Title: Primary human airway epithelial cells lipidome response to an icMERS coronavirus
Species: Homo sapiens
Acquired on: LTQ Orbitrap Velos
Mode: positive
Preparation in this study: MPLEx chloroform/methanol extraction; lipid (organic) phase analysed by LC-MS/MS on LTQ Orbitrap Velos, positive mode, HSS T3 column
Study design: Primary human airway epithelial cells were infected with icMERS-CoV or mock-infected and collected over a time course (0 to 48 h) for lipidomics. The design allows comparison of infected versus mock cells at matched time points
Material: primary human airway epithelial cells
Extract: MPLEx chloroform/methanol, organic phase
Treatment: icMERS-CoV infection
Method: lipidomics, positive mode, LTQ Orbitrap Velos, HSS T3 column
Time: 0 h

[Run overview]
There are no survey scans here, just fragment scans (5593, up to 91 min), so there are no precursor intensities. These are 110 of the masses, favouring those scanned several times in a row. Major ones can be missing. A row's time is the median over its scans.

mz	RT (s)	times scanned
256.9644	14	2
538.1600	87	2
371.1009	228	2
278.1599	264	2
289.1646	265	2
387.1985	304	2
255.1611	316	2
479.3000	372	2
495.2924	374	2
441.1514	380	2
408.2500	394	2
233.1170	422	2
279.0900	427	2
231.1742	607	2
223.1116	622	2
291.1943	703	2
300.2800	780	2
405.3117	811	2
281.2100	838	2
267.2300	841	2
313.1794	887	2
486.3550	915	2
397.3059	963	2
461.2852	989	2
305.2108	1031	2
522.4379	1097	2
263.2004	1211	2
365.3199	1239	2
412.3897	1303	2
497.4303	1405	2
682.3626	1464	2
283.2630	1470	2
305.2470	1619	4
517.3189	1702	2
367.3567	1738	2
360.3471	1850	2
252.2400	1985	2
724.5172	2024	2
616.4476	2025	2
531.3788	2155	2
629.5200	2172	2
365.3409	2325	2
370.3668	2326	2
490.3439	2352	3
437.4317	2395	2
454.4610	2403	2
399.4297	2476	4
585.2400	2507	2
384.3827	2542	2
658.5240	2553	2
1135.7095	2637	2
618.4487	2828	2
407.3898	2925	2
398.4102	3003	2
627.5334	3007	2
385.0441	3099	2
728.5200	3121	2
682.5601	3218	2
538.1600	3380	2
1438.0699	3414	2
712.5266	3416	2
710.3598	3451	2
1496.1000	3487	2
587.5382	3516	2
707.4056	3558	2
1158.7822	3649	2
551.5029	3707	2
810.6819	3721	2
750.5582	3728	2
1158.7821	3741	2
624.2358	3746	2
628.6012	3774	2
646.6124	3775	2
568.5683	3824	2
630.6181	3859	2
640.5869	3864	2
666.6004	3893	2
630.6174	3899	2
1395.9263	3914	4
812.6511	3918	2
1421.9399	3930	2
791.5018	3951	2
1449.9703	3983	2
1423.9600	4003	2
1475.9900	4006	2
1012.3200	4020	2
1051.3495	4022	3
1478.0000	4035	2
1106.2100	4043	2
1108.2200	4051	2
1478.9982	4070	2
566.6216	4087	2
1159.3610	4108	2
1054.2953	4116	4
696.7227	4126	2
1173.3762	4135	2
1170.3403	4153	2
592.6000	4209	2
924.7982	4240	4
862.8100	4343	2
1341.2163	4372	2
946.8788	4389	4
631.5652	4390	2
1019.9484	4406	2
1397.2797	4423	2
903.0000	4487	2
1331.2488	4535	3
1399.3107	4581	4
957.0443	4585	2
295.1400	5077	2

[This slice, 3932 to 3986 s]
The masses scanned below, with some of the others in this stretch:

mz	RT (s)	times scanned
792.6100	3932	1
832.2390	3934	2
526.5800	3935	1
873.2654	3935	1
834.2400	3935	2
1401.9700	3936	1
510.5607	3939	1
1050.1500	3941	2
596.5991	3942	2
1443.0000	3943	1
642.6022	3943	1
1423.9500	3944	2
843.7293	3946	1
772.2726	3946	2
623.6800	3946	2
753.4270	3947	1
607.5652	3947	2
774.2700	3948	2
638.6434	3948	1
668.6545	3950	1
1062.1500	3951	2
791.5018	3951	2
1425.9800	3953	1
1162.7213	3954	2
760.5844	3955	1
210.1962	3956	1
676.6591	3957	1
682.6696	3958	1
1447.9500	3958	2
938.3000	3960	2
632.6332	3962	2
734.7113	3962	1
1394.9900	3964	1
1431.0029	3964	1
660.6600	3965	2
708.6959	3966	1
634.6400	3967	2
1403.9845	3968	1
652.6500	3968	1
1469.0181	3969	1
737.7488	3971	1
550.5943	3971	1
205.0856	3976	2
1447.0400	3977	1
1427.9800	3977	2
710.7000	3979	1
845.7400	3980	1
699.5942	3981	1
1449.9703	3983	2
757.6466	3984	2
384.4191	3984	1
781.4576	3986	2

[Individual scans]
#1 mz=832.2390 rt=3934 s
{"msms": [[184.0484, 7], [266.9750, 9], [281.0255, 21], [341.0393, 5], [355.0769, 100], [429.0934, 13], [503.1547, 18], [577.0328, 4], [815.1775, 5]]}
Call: Likely siloxane background ion. This scan alone may not settle the call.

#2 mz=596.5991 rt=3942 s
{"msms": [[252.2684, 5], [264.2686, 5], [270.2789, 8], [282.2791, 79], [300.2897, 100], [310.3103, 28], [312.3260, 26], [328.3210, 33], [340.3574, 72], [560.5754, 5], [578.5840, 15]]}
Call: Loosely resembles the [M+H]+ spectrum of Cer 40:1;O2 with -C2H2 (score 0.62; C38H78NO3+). Ranked ion formulas (unconfirmed): C38H78NO3+ 0.51. Top candidate: [M+H]+ of C38H77NO3.

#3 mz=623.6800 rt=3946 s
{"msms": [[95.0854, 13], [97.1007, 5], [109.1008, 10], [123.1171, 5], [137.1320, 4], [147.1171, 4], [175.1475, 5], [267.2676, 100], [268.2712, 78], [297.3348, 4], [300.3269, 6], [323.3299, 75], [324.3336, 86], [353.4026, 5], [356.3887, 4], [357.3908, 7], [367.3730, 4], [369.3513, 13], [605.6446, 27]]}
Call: Small ions: 123.1171 C9H15+, 109.1008 C8H13+, 97.1007 C7H13+, 95.0854 C7H11+.

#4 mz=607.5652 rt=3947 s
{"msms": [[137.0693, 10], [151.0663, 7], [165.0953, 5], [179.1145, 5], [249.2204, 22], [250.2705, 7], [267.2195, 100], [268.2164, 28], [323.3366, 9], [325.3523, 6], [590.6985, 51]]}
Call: Composition C39H75O4+; not identified further. This scan alone may not settle the call.

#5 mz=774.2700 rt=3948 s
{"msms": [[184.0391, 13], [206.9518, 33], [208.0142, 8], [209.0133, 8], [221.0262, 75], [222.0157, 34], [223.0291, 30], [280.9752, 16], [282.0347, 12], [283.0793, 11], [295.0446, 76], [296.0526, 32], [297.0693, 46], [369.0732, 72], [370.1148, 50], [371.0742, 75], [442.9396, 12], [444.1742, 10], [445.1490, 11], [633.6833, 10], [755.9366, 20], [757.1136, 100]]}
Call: Likely siloxane background ion. This scan alone may not settle the call.

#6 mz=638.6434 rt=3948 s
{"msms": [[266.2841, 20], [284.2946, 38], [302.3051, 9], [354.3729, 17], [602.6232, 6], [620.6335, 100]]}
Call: Likely the lipid Cer 41:0;O2 (C41H83NO3, [M+H]+).

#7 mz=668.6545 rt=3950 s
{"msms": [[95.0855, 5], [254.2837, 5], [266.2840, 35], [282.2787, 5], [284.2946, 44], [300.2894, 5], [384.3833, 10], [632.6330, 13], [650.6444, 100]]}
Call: Likely formula C42H85NO4 ([M+H]+, ion C42H86NO4+). Likely class: Sphingolipids.

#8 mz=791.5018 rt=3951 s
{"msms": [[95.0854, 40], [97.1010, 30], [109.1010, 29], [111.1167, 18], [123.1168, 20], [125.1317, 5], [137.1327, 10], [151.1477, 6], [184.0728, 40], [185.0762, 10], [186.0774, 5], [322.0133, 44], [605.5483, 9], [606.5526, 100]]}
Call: Small ions: 123.1168 C9H15+, 111.1167 C8H15+, 109.1010 C8H13+, 97.1010 C7H13+, 95.0854 C7H11+.

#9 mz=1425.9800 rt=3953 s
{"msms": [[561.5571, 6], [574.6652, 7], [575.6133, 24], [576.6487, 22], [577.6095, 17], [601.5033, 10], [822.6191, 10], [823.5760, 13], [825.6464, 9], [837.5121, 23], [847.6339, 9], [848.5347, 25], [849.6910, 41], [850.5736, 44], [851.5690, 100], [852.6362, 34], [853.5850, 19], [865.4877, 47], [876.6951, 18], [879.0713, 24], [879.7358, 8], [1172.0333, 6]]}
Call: Best ion formula, uncertain: C77H144NaO17P2+. This scan alone may not settle the call. Some main peaks are unassigned, so the spectrum may be mixed.

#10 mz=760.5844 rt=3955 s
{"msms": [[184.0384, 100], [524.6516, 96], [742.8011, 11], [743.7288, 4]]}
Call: Best ion formula, uncertain: C42H83NO8P+. This scan alone may not settle the call.

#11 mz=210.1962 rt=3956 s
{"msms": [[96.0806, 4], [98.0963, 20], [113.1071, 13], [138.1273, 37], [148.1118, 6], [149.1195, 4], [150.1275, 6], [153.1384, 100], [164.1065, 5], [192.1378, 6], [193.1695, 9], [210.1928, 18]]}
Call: Likely formula C12H23N3 ([M+H]+, ion C12H24N3+).

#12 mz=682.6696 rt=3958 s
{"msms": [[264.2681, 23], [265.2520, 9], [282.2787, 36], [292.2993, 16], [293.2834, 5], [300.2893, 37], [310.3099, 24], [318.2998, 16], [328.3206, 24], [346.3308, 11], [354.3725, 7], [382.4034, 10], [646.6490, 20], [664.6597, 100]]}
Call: Likely formula C43H87NO4 ([M+H]+, ion C43H88NO4+). Likely class: Sphingolipids.

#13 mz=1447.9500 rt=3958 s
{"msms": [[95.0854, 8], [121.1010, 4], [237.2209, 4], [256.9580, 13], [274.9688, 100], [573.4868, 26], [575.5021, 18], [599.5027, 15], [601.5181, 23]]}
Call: Best ion formula, uncertain: C79H142NaO17P2+.

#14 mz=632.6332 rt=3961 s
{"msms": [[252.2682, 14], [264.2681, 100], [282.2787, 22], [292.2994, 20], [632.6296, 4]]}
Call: Fragments are those of a ceramide. Mass fits Cer 18:1;O2/24:0, C42H83NO3, as [M+H-H2O]+. Double-bond positions are not determined.

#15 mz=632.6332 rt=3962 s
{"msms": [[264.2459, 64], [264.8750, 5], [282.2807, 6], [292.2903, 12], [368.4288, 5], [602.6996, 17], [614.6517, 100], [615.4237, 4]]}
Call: Composition C42H82NO2+; not identified further. This scan alone may not settle the call. Some main peaks are unassigned, so the spectrum may be mixed.

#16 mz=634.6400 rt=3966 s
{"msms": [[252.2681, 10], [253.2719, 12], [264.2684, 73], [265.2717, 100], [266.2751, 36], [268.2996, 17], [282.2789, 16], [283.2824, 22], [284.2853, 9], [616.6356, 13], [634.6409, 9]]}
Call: Best ion formula, uncertain: C42H82NO2+. The selected precursor is its M+2 isotope peak.

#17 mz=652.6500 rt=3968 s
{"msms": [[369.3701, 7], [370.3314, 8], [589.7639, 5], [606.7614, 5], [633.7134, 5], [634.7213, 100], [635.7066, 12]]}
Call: Best ion formula, uncertain: C42H84NO3+. The selected precursor is its M+2 isotope peak.

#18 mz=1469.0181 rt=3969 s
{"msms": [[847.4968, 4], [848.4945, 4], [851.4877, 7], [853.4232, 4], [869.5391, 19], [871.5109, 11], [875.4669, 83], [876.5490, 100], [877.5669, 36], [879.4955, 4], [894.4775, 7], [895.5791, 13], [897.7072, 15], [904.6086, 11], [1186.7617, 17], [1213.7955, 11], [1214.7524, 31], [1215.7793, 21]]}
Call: Best ion formula, uncertain: C81H148NO17P2+. Some main peaks are unassigned, so the spectrum may be mixed.

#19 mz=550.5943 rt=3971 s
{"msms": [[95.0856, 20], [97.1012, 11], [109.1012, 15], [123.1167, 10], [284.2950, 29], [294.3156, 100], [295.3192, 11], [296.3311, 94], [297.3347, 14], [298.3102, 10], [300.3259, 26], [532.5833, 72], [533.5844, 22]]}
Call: Mass differences fit H2O to 532.5833. Small ions: 123.1167 C9H15+, 109.1012 C8H13+, 97.1012 C7H13+, 95.0856 C7H11+.

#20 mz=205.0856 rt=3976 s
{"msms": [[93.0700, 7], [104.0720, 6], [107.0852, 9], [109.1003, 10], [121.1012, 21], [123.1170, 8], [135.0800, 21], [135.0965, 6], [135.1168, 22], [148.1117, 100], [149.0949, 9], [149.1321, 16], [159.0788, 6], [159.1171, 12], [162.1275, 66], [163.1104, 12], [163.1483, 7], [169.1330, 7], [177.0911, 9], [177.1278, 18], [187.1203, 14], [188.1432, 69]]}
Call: Best ion formula, uncertain: C12H13O3+. The call may need more than this one scan.

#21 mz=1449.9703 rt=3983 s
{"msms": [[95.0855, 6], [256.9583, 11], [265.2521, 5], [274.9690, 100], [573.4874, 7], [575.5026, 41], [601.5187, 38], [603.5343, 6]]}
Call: Best ion formula, uncertain: C79H144NaO17P2+.

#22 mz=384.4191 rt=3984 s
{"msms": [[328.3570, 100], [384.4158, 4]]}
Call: Composition C25H54NO+; not identified further.

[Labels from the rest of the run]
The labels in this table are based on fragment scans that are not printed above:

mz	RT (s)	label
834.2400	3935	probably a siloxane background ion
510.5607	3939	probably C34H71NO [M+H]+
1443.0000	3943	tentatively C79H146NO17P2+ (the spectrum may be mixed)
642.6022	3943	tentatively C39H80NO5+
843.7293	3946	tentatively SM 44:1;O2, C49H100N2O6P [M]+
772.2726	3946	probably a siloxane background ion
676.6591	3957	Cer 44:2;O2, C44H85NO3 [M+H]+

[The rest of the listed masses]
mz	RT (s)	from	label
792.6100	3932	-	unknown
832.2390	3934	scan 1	probably a siloxane background ion
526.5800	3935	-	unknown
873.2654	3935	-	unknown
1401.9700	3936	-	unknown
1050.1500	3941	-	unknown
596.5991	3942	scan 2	unknown
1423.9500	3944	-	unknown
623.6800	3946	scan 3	unknown
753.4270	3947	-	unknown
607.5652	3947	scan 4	probably C39H75O4+
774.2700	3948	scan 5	probably a siloxane background ion
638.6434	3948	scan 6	likely Cer 41:0;O2, C41H83NO3 [M+H]+
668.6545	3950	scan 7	probably C42H85NO4 [M+H]+
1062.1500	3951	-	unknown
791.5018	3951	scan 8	unknown
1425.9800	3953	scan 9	tentatively C77H144NaO17P2+ (the spectrum may be mixed)
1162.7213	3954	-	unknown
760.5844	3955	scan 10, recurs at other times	tentatively C42H83NO8P+ (perhaps background, or a peak's tail)
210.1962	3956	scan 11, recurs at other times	probably C12H23N3 [M+H]+ (perhaps background, or a peak's tail)
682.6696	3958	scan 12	probably C43H87NO4 [M+H]+
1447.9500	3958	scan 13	tentatively C79H142NaO17P2+
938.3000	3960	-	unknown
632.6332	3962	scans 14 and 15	Cer 18:1;O2/24:0, C42H83NO3 [M+H-H2O]+
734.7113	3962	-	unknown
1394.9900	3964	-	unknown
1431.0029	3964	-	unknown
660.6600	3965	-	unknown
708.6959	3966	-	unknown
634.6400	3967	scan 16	perhaps an isotope peak of C42H82NO2+
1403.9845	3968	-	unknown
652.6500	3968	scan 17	perhaps an isotope peak of C42H84NO3+
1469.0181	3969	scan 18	tentatively C81H148NO17P2+ (the spectrum may be mixed)
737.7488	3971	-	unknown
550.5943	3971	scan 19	unknown
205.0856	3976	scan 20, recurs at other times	tentatively C12H13O3+ (perhaps background, or a peak's tail)
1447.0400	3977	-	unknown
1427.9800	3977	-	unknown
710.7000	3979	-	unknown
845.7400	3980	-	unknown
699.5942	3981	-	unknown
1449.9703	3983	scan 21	tentatively C79H144NaO17P2+
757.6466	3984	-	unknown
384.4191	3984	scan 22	C25H54NO+
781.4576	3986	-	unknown